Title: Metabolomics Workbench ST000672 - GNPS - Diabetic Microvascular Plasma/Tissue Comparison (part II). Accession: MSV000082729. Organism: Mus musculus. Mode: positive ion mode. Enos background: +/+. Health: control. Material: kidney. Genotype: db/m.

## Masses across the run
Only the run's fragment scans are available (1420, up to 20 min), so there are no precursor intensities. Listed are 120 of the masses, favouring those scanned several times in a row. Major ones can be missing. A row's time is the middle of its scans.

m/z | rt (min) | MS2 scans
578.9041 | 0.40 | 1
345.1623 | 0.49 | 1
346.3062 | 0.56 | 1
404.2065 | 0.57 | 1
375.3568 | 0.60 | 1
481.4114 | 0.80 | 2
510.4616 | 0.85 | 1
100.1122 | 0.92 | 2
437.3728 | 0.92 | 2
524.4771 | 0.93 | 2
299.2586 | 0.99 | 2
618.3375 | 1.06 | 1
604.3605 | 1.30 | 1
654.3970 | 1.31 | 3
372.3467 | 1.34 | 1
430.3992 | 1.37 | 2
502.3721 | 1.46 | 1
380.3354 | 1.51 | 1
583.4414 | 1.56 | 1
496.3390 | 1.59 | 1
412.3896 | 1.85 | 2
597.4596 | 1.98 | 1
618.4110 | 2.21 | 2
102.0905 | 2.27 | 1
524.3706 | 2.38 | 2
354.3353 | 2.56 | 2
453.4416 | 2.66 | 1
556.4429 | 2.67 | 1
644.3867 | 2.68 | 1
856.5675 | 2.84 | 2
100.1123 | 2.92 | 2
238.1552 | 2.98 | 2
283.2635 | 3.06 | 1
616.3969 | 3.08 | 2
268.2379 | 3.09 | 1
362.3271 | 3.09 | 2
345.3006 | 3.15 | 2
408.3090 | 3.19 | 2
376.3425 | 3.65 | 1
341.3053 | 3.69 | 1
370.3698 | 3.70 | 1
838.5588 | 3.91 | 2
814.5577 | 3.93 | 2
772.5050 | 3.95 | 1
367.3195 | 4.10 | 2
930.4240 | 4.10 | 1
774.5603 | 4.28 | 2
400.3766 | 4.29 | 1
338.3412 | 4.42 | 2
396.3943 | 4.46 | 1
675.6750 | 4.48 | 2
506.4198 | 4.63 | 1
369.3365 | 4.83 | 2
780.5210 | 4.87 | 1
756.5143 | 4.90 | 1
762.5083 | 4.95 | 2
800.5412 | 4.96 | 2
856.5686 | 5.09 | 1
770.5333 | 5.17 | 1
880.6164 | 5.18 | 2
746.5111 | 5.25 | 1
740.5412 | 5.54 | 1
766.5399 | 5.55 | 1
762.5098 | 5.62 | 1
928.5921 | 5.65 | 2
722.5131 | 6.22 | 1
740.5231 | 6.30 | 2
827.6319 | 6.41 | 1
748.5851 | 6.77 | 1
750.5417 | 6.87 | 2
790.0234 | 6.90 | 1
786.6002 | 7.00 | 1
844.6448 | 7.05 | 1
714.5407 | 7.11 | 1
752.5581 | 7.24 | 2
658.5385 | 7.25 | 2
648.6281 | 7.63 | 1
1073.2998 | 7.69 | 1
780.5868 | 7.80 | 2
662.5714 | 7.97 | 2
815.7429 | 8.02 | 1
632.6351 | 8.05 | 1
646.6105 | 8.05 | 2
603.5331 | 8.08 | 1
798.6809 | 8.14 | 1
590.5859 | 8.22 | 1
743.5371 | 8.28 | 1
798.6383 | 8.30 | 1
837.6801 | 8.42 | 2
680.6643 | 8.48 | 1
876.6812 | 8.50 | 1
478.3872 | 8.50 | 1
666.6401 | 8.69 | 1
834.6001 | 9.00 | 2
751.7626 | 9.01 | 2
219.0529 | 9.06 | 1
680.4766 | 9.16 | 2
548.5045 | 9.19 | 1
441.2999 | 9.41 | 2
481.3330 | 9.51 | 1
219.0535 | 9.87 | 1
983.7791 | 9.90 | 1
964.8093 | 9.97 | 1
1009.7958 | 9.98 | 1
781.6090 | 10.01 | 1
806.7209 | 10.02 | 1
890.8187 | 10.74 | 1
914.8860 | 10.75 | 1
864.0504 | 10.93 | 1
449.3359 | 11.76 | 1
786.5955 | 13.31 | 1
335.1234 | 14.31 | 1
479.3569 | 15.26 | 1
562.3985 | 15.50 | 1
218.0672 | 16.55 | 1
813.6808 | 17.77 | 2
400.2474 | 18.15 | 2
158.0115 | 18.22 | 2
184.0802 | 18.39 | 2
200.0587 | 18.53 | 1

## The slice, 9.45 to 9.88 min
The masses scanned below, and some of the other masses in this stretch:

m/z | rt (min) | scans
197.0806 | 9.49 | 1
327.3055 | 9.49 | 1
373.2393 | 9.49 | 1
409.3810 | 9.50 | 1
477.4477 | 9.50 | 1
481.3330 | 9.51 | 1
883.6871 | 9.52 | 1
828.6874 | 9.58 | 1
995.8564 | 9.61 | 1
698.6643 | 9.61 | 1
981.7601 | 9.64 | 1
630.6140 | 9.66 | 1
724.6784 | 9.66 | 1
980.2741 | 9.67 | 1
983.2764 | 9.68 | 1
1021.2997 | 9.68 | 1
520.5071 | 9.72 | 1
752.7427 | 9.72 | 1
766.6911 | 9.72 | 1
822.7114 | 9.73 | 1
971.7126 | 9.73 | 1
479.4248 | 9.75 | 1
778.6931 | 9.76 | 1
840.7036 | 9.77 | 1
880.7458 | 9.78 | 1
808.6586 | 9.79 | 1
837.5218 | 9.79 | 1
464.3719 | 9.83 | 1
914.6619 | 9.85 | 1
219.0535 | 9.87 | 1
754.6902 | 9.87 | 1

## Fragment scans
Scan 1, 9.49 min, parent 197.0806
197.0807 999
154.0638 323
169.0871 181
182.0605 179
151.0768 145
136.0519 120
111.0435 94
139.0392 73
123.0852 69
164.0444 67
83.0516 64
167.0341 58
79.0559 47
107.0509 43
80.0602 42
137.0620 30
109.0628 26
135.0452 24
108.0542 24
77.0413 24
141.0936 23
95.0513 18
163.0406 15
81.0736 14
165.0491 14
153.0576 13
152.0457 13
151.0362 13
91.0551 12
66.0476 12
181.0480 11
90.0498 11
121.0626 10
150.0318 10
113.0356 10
C10H13O4+; most likely C10H12O4 as [M+H]+. No structure assigned. (p = 0.95).
Peak formulas, by exact mass:
- m/z 111.0435 C6H7O2+ loss of C4H6O2
- m/z 135.0452 C8H7O2+ loss of C2H6O2
- m/z 136.0519 C8H8O2+•
- m/z 139.0392 C7H7O3+ loss of C3H6O
- m/z 151.0768 C9H11O2+ loss of CH2O2
- m/z 154.0638 C8H10O3+•
- m/z 163.0406 C9H7O3+
- m/z 167.0341 C8H7O4+ loss of C2H6
- m/z 169.0871 C9H13O3+ loss of CO
- m/z 197.0807 precursor
Candidates for C10H12O4 [M+H]+, with the chance of each:
- 7% 2,6-dimethoxy-3,5-dimethylcyclohexa-2,5-diene-1,4-dione, COC1=C(C)C(=O)C(C)=C(OC)C1=O
- 5% Aurantiogliocladin, COC1=C(OC)C(=O)C(C)=C(C)C1=O
- 4% 4,5-dimethoxy-3,6-dimethylcyclohexa-3,5-diene-1,2-dione, COC1=C(C)C(=O)C(=O)C(C)=C1OC
- 84% not listed

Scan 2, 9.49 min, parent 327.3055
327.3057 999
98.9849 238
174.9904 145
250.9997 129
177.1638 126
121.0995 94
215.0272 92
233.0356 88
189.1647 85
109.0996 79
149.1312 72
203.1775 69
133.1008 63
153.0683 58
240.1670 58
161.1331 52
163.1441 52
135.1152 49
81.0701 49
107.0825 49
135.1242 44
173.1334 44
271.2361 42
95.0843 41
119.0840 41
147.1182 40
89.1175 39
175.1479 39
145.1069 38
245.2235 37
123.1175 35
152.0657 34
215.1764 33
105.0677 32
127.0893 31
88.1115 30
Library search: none. No formula scored well. Small ions: 173.1334 C13H17+, 161.1331 C12H17+, 147.1182 C11H15+, 123.1175 C9H15+, 88.1115 C5H14N+, 81.0701 C6H9+.

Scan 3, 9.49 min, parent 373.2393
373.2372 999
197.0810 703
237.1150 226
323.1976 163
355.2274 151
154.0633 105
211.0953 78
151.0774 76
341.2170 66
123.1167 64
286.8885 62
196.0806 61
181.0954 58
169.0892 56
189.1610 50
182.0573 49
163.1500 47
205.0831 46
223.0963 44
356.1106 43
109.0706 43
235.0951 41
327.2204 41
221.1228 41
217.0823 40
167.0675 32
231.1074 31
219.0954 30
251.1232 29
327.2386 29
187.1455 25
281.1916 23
Ion formula probably C23H33O4+. A better scan would help confirm this. (p = 0.81).
Peak formulas, by exact mass:
- m/z 123.1167 C9H15+
- m/z 154.0633 C8H10O3+•
- m/z 197.0810 C10H13O4+ loss of C13H20
- m/z 223.0963 C12H15O4+ loss of C11H18
- m/z 355.2274 C23H31O3+ loss of H2O
- m/z 373.2372 precursor

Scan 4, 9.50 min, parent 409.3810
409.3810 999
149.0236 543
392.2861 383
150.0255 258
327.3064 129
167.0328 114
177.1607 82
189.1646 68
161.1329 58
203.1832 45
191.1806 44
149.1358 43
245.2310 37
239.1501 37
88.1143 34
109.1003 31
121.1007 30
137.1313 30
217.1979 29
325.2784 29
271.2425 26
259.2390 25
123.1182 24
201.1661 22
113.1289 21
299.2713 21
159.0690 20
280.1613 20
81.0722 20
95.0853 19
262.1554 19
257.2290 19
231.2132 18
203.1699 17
Ion formula probably C30H49+. A better scan would help confirm this. Much of the strong signal is not assigned to this ion.

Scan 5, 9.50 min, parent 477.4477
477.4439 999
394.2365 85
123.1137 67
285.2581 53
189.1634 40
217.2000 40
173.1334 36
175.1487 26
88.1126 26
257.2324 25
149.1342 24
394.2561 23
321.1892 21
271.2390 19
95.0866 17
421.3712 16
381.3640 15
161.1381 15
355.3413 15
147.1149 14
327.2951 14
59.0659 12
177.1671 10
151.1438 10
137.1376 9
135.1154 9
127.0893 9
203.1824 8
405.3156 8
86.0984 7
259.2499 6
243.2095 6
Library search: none. No formula scored well. Small ions: 173.1334 C13H17+, 95.0866 C7H11+, 88.1126 C5H14N+.

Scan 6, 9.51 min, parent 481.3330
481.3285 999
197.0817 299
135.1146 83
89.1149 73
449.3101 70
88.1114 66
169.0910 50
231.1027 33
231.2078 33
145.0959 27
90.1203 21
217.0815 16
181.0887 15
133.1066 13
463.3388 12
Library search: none. No formula scored well. Mass differences fit CH4O to 449.3101. Small ions: 88.1114 C5H14N+.

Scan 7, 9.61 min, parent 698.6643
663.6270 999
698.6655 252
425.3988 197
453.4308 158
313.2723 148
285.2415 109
Ion formula probably C43H88NO5+.
Peak formulas, by exact mass:
- m/z 285.2415 C17H33O3+
- m/z 425.3988 C27H53O3+
- m/z 453.4308 C29H57O3+
- m/z 663.6270 C43H83O4+ loss of H2O + NH3
- m/z 698.6655 precursor

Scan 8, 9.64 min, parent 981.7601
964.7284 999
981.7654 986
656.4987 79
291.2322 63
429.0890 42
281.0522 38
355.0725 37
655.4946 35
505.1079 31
Ion formula probably C63H101N2O6+. Another ion of the same compound would help confirm this.

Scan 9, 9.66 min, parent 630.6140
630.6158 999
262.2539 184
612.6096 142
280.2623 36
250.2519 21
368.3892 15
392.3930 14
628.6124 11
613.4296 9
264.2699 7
C42H80NO2+; most likely C42H81NO3 as [M+H-H2O]+. No structure assigned. A better scan would help confirm this. (p = 0.71).
Peak formulas, by exact mass:
- m/z 250.2519 C17H32N+
- m/z 262.2539 C18H32N+
- m/z 280.2623 C18H34NO+
- m/z 368.3892 C24H50NO+
- m/z 612.6096 C42H78NO+ loss of H2O
- m/z 630.6158 precursor

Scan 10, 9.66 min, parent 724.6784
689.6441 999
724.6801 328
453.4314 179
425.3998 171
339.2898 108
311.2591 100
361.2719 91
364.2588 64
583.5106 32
C45H90NO5+; most likely C45H86O5 as [M+NH4]+. No structure assigned. (p = 0.95). Likely class: Glycerolipids.
Peak formulas, by exact mass:
- m/z 311.2591 C19H35O3+
- m/z 339.2898 C21H39O3+
- m/z 425.3998 C27H53O3+
- m/z 453.4314 C29H57O3+
- m/z 689.6441 C45H85O4+ loss of H2O + NH3
- m/z 724.6801 precursor

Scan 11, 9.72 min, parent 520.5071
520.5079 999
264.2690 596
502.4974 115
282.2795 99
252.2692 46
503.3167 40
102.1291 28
Lipid: Cer 18:1;O2/16:0 (C34H67NO3, [M+H-H2O]+).
Peak formulas, by exact mass:
- m/z 102.1291 C6H16N+
- m/z 252.2692 C17H34N+
- m/z 264.2690 C18H34N+
- m/z 282.2795 C18H36NO+
- m/z 502.4974 C34H64NO+ loss of H2O
- m/z 520.5079 precursor

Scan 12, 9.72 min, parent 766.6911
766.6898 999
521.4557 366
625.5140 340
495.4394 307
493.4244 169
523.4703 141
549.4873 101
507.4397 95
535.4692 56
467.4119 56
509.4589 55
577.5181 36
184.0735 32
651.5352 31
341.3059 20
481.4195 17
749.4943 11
Level 3: TG 44:1 | C47H88O6 | [M+NH4]+.
Peak formulas, by exact mass:
- m/z 341.3059 C21H41O3+
- m/z 467.4119 C29H55O4+
- m/z 493.4244 C31H57O4+
- m/z 495.4394 C31H59O4+
- m/z 507.4397 C32H59O4+
- m/z 509.4589 C32H61O4+
- m/z 521.4557 C33H61O4+
- m/z 523.4703 C33H63O4+
- m/z 549.4873 C35H65O4+
- m/z 577.5181 C37H69O4+ loss of C10H23NO2
- m/z 766.6898 precursor

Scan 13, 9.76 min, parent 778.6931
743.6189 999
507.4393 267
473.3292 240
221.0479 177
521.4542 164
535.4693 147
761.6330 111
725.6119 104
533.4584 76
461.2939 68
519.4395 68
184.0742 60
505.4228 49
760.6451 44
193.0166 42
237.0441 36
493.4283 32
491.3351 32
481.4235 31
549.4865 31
Level 3: TG 45:2 | C48H88O6 | [M+NH4]+.
Peak formulas, by exact mass:
- m/z 507.4393 C32H59O4+
- m/z 519.4395 C33H59O4+
- m/z 521.4542 C33H61O4+
- m/z 533.4584 C34H61O4+

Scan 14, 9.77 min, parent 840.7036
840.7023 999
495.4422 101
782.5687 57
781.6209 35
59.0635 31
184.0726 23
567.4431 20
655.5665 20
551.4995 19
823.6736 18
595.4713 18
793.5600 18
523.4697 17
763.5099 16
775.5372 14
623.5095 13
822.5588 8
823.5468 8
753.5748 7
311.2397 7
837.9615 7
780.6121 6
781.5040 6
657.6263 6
Precursor ion composition C53H94NO6+; no structure assigned.
Peak formulas, by exact mass:
- m/z 311.2397 C22H31O+
- m/z 495.4422 C31H59O4+
- m/z 567.4431 C37H59O4+
- m/z 595.4713 C39H63O4+
- m/z 623.5095 C41H67O4+
- m/z 655.5665 C43H75O4+ loss of C10H19NO2
- m/z 840.7023 precursor

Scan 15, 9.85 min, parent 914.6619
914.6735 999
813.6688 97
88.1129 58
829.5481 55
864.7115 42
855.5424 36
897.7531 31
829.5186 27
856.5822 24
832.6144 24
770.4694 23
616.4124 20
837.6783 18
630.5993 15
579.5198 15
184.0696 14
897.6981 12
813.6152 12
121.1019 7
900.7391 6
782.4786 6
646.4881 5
Ion formula probably C54H93NO8P+.

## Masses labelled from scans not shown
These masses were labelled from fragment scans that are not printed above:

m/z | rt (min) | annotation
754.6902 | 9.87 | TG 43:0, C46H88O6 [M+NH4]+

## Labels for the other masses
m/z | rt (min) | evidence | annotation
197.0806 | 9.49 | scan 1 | probably C10H12O4 [M+H]+
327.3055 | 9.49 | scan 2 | unlabelled
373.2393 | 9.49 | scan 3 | tentatively C23H33O4+
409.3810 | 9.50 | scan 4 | tentatively C30H49+ (the spectrum may be mixed)
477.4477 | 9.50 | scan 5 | unlabelled
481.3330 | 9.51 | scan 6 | unlabelled
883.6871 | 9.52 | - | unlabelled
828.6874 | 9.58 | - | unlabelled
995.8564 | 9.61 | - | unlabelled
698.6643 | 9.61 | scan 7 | tentatively C43H88NO5+
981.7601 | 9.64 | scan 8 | tentatively C63H101N2O6+
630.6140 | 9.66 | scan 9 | probably C42H81NO3 [M+H-H2O]+
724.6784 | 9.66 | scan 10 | probably C45H86O5 [M+NH4]+
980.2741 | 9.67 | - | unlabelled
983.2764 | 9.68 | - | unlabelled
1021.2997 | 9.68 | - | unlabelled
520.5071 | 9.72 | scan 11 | Cer 18:1;O2/16:0, C34H67NO3 [M+H-H2O]+
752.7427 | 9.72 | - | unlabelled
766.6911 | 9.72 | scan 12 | TG 44:1, C47H88O6 [M+NH4]+
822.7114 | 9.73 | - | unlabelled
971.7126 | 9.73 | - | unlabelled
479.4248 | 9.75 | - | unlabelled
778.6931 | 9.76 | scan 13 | TG 45:2, C48H88O6 [M+NH4]+
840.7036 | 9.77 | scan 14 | C53H94NO6+
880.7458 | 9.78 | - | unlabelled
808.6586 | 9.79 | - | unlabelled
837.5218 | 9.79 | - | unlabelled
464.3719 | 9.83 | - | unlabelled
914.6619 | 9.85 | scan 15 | tentatively C54H93NO8P+
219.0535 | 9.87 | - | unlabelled